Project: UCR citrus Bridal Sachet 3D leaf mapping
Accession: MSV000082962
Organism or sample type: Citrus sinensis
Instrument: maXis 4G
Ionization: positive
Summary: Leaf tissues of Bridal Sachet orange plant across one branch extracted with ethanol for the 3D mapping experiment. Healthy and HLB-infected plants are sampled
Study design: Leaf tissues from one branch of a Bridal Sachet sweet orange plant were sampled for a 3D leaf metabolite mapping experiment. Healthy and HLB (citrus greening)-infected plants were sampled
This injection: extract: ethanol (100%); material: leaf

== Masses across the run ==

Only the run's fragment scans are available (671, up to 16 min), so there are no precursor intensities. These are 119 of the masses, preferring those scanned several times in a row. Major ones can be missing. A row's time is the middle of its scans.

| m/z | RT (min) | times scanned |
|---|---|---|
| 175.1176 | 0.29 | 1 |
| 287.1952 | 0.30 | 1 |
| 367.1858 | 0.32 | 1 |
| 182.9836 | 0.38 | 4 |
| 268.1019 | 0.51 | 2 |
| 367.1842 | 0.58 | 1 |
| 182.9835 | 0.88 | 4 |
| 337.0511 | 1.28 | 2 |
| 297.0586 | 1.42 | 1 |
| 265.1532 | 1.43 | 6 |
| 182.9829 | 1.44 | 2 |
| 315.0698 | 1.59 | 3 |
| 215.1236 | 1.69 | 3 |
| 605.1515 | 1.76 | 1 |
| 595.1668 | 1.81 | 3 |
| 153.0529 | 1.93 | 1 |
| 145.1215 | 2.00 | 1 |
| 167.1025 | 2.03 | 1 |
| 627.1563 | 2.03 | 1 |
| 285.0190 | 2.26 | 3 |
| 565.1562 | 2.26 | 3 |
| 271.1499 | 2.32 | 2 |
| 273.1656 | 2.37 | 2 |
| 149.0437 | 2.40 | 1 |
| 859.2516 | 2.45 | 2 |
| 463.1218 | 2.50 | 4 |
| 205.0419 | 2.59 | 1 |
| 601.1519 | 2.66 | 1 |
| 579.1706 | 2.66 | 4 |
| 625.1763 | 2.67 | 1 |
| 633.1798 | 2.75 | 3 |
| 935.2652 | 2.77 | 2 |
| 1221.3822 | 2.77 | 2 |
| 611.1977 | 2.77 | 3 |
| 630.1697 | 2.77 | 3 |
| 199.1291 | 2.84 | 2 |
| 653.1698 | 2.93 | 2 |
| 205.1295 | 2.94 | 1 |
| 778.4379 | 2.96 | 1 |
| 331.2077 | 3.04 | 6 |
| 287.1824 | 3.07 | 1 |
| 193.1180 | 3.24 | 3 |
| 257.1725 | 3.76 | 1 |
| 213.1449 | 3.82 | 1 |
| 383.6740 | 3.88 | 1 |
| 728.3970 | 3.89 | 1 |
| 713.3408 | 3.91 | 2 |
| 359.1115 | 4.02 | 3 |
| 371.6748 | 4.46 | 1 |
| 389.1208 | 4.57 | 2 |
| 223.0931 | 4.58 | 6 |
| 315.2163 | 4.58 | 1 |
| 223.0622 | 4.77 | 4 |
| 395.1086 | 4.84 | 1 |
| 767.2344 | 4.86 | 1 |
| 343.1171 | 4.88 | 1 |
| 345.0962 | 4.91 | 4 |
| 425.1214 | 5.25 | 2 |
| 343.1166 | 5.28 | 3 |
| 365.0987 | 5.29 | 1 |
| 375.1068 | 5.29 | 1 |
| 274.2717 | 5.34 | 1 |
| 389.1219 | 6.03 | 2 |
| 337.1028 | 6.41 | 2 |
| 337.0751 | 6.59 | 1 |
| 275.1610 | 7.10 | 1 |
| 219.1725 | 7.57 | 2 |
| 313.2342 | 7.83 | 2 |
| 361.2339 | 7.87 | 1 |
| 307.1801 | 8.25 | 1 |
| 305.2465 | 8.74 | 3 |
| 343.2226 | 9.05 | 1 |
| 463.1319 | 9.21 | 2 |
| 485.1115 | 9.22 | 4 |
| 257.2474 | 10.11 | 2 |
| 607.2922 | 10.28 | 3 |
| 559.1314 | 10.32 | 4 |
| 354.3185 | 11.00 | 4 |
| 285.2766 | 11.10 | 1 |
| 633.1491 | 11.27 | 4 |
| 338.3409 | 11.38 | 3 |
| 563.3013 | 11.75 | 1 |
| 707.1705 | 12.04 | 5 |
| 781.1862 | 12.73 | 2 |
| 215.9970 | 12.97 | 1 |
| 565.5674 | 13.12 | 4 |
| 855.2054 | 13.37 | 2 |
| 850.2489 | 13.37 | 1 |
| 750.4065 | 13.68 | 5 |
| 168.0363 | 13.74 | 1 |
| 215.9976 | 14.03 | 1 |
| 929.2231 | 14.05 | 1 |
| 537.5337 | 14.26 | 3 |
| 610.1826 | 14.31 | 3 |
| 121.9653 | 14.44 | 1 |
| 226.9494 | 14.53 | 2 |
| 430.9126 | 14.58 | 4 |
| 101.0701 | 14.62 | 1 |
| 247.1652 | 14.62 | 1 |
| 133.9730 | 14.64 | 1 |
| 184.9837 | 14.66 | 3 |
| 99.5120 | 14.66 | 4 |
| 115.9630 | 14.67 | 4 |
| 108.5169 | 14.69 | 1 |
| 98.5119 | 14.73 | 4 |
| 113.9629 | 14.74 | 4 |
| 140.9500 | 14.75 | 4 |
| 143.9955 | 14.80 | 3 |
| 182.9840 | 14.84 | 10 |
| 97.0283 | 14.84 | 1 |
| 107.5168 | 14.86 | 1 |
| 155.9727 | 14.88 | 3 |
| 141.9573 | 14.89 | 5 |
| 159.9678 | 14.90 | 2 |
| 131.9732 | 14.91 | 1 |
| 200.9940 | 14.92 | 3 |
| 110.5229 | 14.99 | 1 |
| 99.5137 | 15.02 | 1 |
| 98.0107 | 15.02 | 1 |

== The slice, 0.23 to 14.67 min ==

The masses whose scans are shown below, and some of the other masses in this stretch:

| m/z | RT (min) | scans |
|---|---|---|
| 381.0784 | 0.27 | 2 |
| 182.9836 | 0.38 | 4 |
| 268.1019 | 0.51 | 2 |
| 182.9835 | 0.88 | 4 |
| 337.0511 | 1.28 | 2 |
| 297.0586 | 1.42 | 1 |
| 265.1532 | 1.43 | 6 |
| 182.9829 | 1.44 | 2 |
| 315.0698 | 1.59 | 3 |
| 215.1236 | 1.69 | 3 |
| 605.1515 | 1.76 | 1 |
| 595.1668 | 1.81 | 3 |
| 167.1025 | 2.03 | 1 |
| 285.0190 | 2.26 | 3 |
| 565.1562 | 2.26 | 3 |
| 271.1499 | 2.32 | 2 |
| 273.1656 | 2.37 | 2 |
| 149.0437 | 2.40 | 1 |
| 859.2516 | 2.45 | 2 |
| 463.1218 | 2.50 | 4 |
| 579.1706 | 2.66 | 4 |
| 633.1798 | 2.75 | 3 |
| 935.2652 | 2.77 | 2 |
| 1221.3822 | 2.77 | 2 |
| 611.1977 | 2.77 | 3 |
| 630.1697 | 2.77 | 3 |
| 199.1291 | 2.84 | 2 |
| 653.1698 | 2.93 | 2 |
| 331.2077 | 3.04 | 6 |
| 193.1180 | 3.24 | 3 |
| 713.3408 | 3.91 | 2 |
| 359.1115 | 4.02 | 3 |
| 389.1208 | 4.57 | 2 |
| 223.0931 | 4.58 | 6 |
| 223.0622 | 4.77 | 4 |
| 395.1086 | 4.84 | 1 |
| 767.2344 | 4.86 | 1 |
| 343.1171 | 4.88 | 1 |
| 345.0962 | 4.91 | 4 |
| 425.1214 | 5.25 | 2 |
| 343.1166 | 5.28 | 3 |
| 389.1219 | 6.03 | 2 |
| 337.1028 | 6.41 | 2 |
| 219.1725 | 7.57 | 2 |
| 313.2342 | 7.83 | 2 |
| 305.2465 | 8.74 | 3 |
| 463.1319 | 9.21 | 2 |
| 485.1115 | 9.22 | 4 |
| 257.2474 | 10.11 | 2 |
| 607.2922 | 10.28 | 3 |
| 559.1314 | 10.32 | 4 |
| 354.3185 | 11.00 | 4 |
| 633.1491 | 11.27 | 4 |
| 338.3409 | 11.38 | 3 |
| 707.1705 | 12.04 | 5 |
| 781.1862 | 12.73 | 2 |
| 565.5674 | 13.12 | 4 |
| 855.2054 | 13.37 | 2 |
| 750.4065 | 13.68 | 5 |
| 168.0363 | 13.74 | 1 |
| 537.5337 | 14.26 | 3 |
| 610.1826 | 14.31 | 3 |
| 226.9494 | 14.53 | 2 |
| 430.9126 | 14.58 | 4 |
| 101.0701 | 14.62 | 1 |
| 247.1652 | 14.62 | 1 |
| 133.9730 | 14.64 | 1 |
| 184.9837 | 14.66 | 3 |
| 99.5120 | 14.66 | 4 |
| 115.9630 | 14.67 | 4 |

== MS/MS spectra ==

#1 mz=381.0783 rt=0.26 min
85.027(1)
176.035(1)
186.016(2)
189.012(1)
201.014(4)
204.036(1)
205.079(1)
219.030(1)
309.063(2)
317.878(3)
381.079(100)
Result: Best ion formula, uncertain: C12H22KO11+. This ion alone may not settle the call.

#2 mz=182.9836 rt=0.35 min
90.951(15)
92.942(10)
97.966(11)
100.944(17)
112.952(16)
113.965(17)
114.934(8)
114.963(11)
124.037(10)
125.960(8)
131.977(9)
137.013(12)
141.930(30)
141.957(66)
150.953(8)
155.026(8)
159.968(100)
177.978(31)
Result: Reads as inorganic or metal-containing ion.

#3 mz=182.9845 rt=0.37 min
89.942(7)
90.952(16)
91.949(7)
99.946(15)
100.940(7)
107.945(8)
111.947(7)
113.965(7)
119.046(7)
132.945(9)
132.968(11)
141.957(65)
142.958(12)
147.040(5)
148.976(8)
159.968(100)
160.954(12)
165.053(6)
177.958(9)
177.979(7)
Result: Reads as inorganic or metal-containing ion.

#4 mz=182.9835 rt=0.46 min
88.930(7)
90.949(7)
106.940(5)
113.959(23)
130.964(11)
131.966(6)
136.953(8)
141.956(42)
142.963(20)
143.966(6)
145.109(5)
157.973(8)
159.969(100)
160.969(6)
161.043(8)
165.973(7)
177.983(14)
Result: Reads as inorganic or metal-containing ion.

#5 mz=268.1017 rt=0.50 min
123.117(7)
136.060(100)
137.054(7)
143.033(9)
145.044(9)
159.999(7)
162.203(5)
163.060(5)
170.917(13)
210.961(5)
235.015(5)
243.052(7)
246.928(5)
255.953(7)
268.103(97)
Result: Tentatively Adenosine, Nc1ncnc2c1ncn2C1OC(CO)C(O)C1O or a related isomer (C10H13N5O4, [M+H]+). A better scan would help confirm this.
Candidates for C10H13N5O4 [M+H]+, with the chance of each:
Adenosine, Nc1ncnc2c1ncn2C1OC(CO)C(O)C1O, p=0.47
5-[(6-aminopurin-9-yl)methyl]oxolane-2,3,4-triol, Nc1ncnc2c1ncn2CC1OC(O)C(O)C1O, p=0.03
none of these, p=0.50
Assigned peaks:
143.033 = C6H7O4+
163.060 = C7H7N4O+
268.103 = C10H14N5O4+ precursor

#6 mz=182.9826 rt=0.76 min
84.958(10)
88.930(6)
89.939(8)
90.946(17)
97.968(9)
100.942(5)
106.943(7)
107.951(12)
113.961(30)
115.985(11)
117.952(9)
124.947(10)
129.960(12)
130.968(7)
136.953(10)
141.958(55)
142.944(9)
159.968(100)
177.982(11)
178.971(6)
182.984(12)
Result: Reads as inorganic or metal-containing ion.

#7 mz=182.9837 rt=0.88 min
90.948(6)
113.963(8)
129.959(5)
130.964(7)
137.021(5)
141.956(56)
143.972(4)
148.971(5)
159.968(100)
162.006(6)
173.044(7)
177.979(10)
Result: Reads as inorganic or metal-containing ion.

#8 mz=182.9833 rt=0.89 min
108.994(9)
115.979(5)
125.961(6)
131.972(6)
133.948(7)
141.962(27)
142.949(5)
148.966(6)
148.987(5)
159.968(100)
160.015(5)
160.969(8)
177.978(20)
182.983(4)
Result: Reads as inorganic or metal-containing ion.

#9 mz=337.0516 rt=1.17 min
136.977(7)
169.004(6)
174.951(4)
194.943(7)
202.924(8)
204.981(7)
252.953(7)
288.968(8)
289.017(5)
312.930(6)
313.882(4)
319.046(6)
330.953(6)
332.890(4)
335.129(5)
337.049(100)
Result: Composition C13H14NaO9+; not identified further. This ion alone may not settle the call.

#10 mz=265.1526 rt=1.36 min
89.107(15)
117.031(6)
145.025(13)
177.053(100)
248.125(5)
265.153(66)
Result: Tentatively Feruloylputrescine, COc1cc(C=CC(=O)NCCCCN)ccc1O or a related isomer (C14H20N2O3, [M+H]+). A better scan would help confirm this.
Candidates for C14H20N2O3 [M+H]+, with the chance of each:
Feruloylputrescine, COc1cc(C=CC(=O)NCCCCN)ccc1O, p=0.35
COc1ccc(C=CC(=O)NCCCCN)cc1O, p=0.18
none of these, p=0.47
Assigned peaks:
89.107 = C4H13N2+
177.053 = C10H9O3+ (C4H12N2 lost)
248.125 = C14H18NO3+ (NH3 lost)
265.153 = C14H21N2O3+ precursor

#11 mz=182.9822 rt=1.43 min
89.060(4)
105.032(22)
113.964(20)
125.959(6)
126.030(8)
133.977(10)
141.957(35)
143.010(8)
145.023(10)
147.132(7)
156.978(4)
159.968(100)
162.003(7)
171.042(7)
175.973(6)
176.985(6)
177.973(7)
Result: Reads as inorganic or metal-containing ion. A better scan would help confirm this.

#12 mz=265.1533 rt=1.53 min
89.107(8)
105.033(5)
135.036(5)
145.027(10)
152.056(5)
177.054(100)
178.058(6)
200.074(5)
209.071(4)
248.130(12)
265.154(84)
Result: [M+H]+ of C14H20N2O3, probably Feruloylputrescine, COc1cc(C=CC(=O)NCCCCN)ccc1O. A better scan would help confirm this.
Candidates for C14H20N2O3 [M+H]+, with the chance of each:
Feruloylputrescine, COc1cc(C=CC(=O)NCCCCN)ccc1O, p=0.71
COc1ccc(C=CC(=O)NCCCCN)cc1O, p=0.06
none of these, p=0.23
Assigned peaks:
89.107 = C4H13N2+ (piece *NCCCCN)
105.033 = C7H5O+
145.027 = C9H5O2+
177.054 = C10H9O3+ feruloyl acylium
265.154 = C14H21N2O3+ precursor

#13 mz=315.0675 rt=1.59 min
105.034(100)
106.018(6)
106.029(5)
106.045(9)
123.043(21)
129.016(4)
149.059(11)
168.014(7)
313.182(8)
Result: Best ion formula, uncertain: C13H15O9+. This ion alone may not settle the call.
Assigned peaks:
105.034 = C7H5O+
123.043 = C7H7O2+
149.059 = C9H9O2+

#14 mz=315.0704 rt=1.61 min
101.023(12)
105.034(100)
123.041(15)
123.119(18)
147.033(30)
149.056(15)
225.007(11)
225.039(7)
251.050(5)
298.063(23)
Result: Composition C13H15O9+; not identified further. This ion alone may not settle the call. Much of the strong signal is not assigned to this ion.

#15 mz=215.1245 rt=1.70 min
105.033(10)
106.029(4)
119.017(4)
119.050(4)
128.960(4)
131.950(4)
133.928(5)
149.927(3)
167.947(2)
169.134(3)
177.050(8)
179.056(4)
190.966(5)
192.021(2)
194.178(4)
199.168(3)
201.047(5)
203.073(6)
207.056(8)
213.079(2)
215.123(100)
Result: Composition C9H20NaO4+; not identified further. This ion alone may not settle the call.

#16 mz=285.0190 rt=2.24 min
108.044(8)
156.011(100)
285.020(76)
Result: [M+H]+ of C10H9ClN4O2S; best candidate, uncertain: Sulfachloropyridazine, Nc1ccc(S(=O)(=O)Nc2ccc(Cl)nn2)cc1.
Candidates for C10H9ClN4O2S [M+H]+, with the chance of each:
Sulfachloropyridazine, Nc1ccc(S(=O)(=O)Nc2ccc(Cl)nn2)cc1, p=0.58
Sulfaclozine, Nc1ccc(S(=O)(=O)Nc2cncc(Cl)n2)cc1, p=0.34
none of these, p=0.08
Assigned peaks:
108.044 = C6H6NO+
156.011 = C6H6NO2S+
285.020 = C10H10ClN4O2S+ precursor

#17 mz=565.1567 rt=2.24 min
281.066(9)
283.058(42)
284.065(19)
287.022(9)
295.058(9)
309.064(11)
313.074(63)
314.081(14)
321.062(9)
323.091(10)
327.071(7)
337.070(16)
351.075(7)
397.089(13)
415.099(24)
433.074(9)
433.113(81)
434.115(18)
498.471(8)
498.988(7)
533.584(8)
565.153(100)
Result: Likely formula C26H28O14 ([M+H]+, ion C26H29O14+).
Candidates for C26H28O14 [M+H]+, with the chance of each:
Isovitexin 2''-O-arabinoside, O=c1cc(-c2ccc(O)cc2)oc2cc(O)c(C3OC(CO)C(O)C(O)C3OC3OCC(O)C(O)C3O)c(O)c12, p=0.10
O=c1cc(-c2ccc(O)cc2)oc2c(C3OC(CO)C(O)C(O)C3OC3OCC(O)C(O)C3O)c(O)cc(O)c12, p=0.06
O=c1cc(-c2ccc(O)cc2)oc2c(C3OC(CO)C(O)C(O)C3OC3OC(CO)C(O)C3O)c(O)cc(O)c12, p=0.04
none of these, p=0.80
Assigned peaks:
281.066 = C13H13O7+
283.058 = C16H11O5+
287.022 = C7H11O12+
295.058 = C17H11O5+
313.074 = C10H17O11+
321.062 = C15H13O8+
323.091 = C19H15O5+
327.071 = C14H15O9+
337.070 = C19H13O6+
351.075 = C9H19O14+
397.089 = C21H17O8+
415.099 = C21H19O9+
433.074 = C20H17O11+
433.113 = C21H21O10+
565.153 = C26H29O14+ precursor

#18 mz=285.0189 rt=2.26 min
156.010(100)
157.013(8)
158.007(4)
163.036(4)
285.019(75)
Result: [M+H]+ of C10H9ClN4O2S, probably Sulfachloropyridazine, Nc1ccc(S(=O)(=O)Nc2ccc(Cl)nn2)cc1.
Candidates for C10H9ClN4O2S [M+H]+, with the chance of each:
Sulfachloropyridazine, Nc1ccc(S(=O)(=O)Nc2ccc(Cl)nn2)cc1, p=0.73
Sulfaclozine, Nc1ccc(S(=O)(=O)Nc2cncc(Cl)n2)cc1, p=0.09
none of these, p=0.18
Assigned peaks:
156.010 = C6H6NO2S+ (piece *S(=O)(=O)c1ccc(N)cc1)
285.019 = C10H10ClN4O2S+ precursor

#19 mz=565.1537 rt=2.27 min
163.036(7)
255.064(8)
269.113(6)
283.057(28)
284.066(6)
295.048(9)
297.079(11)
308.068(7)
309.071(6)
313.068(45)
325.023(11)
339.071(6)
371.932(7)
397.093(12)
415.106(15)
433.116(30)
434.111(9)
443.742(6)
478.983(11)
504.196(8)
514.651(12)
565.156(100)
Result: Likely formula C26H28O14 ([M+H]+, ion C26H29O14+).
Assigned peaks:
255.064 = C15H11O4+
283.057 = C16H11O5+
297.079 = C10H17O10+
313.068 = C17H13O6+
339.071 = C15H15O9+
415.106 = C14H23O14+
565.156 = C26H29O14+ precursor

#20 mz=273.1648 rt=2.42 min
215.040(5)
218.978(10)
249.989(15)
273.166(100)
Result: Best ion formula, uncertain: C12H26NaO5+. This ion alone may not settle the call.

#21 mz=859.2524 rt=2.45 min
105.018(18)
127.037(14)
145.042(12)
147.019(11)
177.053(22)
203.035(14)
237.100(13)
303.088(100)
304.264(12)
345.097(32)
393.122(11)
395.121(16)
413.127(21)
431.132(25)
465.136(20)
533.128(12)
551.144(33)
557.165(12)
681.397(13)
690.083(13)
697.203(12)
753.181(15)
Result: Best ion formula, uncertain: C37H47O23+. A better scan would help confirm this.
Assigned peaks:
105.018 = C3H5O4+
127.037 = C6H7O3+
177.053 = C10H9O3+
203.035 = C11H7O4+
303.088 = C16H15O6+
345.097 = C18H17O7+
395.121 = C15H23O12+
431.132 = C22H23O9+
551.144 = C18H31O19+
753.181 = C33H37O20+

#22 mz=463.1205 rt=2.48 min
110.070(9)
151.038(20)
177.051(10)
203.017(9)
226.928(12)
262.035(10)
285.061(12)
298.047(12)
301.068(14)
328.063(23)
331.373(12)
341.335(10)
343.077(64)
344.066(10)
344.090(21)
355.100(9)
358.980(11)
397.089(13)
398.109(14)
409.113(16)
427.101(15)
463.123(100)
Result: Composition C22H23O11+; not identified further. A better scan would help confirm this.

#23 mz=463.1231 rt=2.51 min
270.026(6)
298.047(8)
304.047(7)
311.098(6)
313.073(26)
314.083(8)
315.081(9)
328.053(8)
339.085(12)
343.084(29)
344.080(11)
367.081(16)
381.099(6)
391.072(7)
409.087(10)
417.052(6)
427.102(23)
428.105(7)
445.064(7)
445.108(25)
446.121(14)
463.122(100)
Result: Composition C22H23O11+; not identified further.

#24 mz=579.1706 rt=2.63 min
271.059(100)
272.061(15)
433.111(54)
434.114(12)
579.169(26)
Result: Tentatively Isorhoifolin, CC1OC(OCC2OC(Oc3cc(O)c4c(=O)cc(-c5ccc(O)cc5)oc4c3)C(O)C(O)C2O)C(O)C(O)C1O or a related isomer (C27H30O14, [M+H]+).
Assigned peaks:
271.059 = C15H11O5+
433.111 = C21H21O10+
579.169 = C27H31O14+ precursor

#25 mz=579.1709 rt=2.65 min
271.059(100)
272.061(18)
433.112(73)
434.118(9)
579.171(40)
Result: Tentatively Isorhoifolin, CC1OC(OCC2OC(Oc3cc(O)c4c(=O)cc(-c5ccc(O)cc5)oc4c3)C(O)C(O)C2O)C(O)C(O)C1O or a related isomer (C27H30O14, [M+H]+).
Assigned peaks:
271.059 = C15H11O5+
433.112 = C21H21O10+

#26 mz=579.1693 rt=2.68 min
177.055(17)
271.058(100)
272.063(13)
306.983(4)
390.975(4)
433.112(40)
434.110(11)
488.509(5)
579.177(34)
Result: Tentatively Isorhoifolin, CC1OC(OCC2OC(Oc3cc(O)c4c(=O)cc(-c5ccc(O)cc5)oc4c3)C(O)C(O)C2O)C(O)C(O)C1O or a related isomer (C27H30O14, [M+H]+).
Assigned peaks:
177.055 = C10H9O3+
271.058 = C15H11O5+
433.112 = C21H21O10+

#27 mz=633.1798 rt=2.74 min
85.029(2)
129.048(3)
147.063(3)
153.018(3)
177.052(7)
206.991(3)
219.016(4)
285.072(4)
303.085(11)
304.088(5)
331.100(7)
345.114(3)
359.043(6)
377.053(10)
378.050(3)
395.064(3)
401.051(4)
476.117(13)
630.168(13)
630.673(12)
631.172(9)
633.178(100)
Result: [M+Na]+ of C28H34O15; probably COc1cc(C2CC(=O)c3c(O)cc(OC4OC(CO)C(O)C(O)C4OC4OC(C)C(O)C(O)C4O)cc3O2)ccc1O or a near isomer.
Assigned peaks:
85.029 = C4H5O2+
153.018 = C7H5O4+
177.052 = C8H10NaO3+

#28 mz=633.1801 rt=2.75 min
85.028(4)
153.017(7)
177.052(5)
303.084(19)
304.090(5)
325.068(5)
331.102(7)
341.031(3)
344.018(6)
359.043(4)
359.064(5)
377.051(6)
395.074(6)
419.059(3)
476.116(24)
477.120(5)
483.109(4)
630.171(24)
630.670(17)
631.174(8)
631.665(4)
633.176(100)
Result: [M+Na]+ of C28H34O15; probably COc1cc(C2CC(=O)c3c(O)cc(OC4OC(CO)C(O)C(O)C4OC4OC(C)C(O)C(O)C4O)cc3O2)ccc1O or a near isomer.
Assigned peaks:
85.028 = C4H5O2+
153.017 = C7H5O4+
177.052 = C8H10NaO3+
331.102 = C14H19O9+
395.074 = C19H16NaO8+
633.176 = C28H34NaO15+ precursor

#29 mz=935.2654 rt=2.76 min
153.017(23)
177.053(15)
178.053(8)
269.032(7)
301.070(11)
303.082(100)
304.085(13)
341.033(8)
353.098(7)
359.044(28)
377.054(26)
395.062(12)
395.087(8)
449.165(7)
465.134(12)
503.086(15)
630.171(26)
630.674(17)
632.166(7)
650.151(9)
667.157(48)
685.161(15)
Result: Likely formula C39H50O26 ([M+H]+, ion C39H51O26+).
Assigned peaks:
153.017 = C7H5O4+
177.053 = C10H9O3+
301.070 = C16H13O6+
341.033 = C10H13O13+
359.044 = C10H15O14+
377.054 = C10H17O15+
449.165 = C19H29O12+
667.157 = C22H35O23+

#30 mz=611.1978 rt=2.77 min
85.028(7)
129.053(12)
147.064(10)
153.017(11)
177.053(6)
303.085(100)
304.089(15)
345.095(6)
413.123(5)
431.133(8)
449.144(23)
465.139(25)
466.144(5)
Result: Comes out with scan 27, and together they fit one molecule, C28H34O15, as [M+Na]+ there and [M+H]+ here. Going by this scan only: Putatively Hesperidin (C28H34O15, [M+H]+): COc1ccc(C2CC(=O)c3c(O)cc(OC4OC(COC5OC(C)C(O)C(O)C5O)C(O)C(O)C4O)cc3O2)cc1O Isomers are not excluded.
Assigned peaks:
85.028 = C4H5O2+
129.053 = C6H9O3+
147.064 = C6H11O4+
153.017 = C7H5O4+
177.053 = C10H9O3+
303.085 = C16H15O6+
345.095 = C18H17O7+
431.133 = C22H23O9+
449.144 = C22H25O10+
465.139 = C22H25O11+

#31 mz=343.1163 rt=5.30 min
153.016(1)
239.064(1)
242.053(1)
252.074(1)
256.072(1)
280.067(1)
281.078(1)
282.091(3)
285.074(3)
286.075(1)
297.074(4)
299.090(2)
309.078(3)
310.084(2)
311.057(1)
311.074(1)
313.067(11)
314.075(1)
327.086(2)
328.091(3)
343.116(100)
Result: Level 3: C19H18O6 | [M+H]+ | Scutellarein tetramethyl ether or isomer | COc1ccc(-c2cc(=O)c3c(OC)c(OC)c(OC)cc3o2)cc1 The spectrum does not separate it from 7,3',4',5'-tetramethoxyflavone (COc1ccc2c(=O)cc(-c3cc(OC)c(OC)c(OC)c3)oc2c1).
Assigned peaks:
281.078 = C17H13O4+ (C2H6O2 lost)
285.074 = C16H13O5+ (C3H6O lost)
297.074 = C17H13O5+ (C2H6O lost)
299.090 = C17H15O5+ (C2H4O lost)
313.067 = C17H13O6+ (C2H6 lost)
327.086 = C18H15O6+ (CH4 lost)
343.116 = C19H19O6+ precursor

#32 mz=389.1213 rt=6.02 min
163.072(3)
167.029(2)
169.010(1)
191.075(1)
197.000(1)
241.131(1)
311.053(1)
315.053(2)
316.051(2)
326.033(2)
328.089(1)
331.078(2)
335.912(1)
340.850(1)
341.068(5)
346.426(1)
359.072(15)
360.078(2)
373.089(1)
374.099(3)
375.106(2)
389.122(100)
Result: Likely formula C20H20O8 ([M+H]+, ion C20H21O8+). Class: Flavonoids.
Candidates for C20H20O8 [M+H]+, with the chance of each:
5-Demethylnobiletin, COc1ccc(-c2cc(=O)c3c(O)c(OC)c(OC)c(OC)c3o2)cc1OC, p=0.28
UNII-8YB4C23QVN, COc1ccc(-c2cc(=O)c3c(OC)c(OC)c(O)c(OC)c3o2)cc1OC, p=0.05
COc1ccc(-c2cc(=O)c3c(OC)c(OC)c(OC)c(O)c3o2)cc1OC, p=0.03
none of these, p=0.64
Assigned peaks:
311.053 = C17H11O6+
331.078 = C17H15O7+ (C3H6O lost)
359.072 = C18H15O8+ (C2H6 lost)
373.089 = C19H17O8+ (CH4 lost)
375.106 = C19H19O8+ (CH2 lost)
389.122 = C20H21O8+ precursor

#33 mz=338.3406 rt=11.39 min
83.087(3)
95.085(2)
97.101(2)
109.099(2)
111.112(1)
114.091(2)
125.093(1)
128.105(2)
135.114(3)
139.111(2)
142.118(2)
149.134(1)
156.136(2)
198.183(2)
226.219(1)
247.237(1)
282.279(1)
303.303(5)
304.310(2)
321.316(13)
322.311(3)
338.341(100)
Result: Likely formula C22H43NO ([M+H]+, ion C22H44NO+). Class: Fatty Acyls.
Assigned peaks:
83.087 = C6H11+
95.085 = C7H11+
97.101 = C7H13+
114.091 = C6H12NO+
128.105 = C7H14NO+
139.111 = C9H15O+
156.136 = C9H18NO+
198.183 = C12H24NO+
282.279 = C18H36NO+ (C4H8 lost)
303.303 = C22H39+ (H2O + NH3 lost)
321.316 = C22H41O+ (NH3 lost)
322.311 = C21H40NO+ (CH4 lost)
338.341 = C22H44NO+ precursor

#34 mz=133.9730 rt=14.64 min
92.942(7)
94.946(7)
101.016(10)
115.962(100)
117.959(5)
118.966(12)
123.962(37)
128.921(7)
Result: Likely formula C3H3NOS2 ([M+H]+, ion C3H4NOS2+).
Assigned peaks:
115.962 = C3H2NS2+ (H2O lost)

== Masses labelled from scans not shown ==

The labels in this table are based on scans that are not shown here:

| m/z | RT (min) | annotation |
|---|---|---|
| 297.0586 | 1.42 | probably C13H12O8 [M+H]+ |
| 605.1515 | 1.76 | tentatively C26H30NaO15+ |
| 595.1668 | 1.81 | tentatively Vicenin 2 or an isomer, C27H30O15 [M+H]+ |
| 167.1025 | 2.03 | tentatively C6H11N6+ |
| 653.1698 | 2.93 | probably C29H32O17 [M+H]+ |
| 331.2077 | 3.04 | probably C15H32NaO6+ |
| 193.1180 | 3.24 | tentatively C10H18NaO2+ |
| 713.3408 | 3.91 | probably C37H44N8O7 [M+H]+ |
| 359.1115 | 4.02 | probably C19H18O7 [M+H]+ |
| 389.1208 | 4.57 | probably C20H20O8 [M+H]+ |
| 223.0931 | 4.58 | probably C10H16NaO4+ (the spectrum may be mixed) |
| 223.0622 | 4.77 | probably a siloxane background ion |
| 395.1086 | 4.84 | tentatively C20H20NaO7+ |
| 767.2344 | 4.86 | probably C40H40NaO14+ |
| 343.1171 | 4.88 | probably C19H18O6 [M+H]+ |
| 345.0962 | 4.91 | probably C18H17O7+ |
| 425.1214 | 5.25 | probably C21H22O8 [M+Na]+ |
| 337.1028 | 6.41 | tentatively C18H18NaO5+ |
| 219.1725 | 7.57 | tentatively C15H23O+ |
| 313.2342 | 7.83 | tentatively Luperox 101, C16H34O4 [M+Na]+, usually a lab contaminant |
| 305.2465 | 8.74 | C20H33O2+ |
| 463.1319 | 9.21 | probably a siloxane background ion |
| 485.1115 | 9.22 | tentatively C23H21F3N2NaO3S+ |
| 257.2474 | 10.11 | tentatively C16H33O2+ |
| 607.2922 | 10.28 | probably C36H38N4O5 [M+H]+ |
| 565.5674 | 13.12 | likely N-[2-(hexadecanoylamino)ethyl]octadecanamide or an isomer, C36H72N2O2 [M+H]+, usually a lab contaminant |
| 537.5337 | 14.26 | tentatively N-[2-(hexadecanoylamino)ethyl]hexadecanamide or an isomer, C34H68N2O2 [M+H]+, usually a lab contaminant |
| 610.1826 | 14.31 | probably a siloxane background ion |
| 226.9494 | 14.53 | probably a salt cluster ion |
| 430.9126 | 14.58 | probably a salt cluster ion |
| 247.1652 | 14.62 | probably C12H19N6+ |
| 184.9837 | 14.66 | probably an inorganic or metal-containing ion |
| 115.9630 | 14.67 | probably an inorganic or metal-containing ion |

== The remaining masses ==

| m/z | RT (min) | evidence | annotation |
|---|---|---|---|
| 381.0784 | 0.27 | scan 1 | tentatively C12H22KO11+ |
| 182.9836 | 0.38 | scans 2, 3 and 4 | probably an inorganic or metal-containing ion |
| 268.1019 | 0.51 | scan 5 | tentatively Adenosine or an isomer, C10H13N5O4 [M+H]+ |
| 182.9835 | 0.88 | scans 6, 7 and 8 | probably an inorganic or metal-containing ion |
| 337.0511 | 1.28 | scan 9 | probably C13H14NaO9+ |
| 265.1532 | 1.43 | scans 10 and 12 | likely Feruloylputrescine, C14H20N2O3 [M+H]+ |
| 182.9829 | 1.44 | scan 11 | probably an inorganic or metal-containing ion |
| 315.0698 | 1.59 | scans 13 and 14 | tentatively C13H15O9+ |
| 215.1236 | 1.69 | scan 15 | probably C9H20NaO4+ |
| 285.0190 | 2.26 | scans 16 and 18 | likely Sulfachloropyridazine, C10H9ClN4O2S [M+H]+, often an added standard |
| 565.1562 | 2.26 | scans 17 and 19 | probably C26H28O14 [M+H]+ |
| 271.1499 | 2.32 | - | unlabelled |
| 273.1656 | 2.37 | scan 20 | tentatively C12H26NaO5+ |
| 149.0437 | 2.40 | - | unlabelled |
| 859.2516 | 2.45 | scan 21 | tentatively C37H47O23+ |
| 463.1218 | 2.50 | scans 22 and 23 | probably C22H23O11+ |
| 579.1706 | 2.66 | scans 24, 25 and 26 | tentatively Isorhoifolin or an isomer, C27H30O14 [M+H]+ |
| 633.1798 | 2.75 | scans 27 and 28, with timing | likely COc1cc(C2CC(=O)c3c(O)cc(OC4OC(CO)C(O)C(O)C4OC4OC(C)C(O)C(O)C4O)cc3O2)ccc1O or an isomer, C28H34O15 [M+Na]+, though it may just be [M+Na]+ of the molecule that gives 611.1977 (putatively Hesperidin or an isomer) |
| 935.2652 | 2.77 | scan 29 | probably C39H50O26 [M+H]+ |
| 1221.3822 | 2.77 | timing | probably [2M+H]+ of the molecule that gives 611.1977 (putatively Hesperidin or an isomer) |
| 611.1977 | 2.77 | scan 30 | putatively Hesperidin or an isomer, C28H34O15 [M+H]+ |
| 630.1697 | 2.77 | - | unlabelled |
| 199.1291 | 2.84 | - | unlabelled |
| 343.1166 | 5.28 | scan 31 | tentatively Scutellarein tetramethyl ether or an isomer, C19H18O6 [M+H]+ |
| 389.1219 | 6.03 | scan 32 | probably C20H20O8 [M+H]+ |
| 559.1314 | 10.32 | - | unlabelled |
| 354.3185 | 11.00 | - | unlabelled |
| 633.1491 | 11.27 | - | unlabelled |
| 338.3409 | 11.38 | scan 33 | probably C22H43NO [M+H]+ |
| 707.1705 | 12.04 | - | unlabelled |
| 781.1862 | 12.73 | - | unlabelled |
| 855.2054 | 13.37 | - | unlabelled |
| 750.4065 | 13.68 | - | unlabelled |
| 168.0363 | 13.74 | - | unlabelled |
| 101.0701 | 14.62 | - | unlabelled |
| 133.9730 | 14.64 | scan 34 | probably C3H3NOS2 [M+H]+ |
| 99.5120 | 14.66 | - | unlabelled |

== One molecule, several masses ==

- At 2.77 min, 2 masses probably come from one molecule, putatively Hesperidin or an isomer (C28H34O15): 611.1977 [M+H]+ and 1221.3822 [2M+H]+.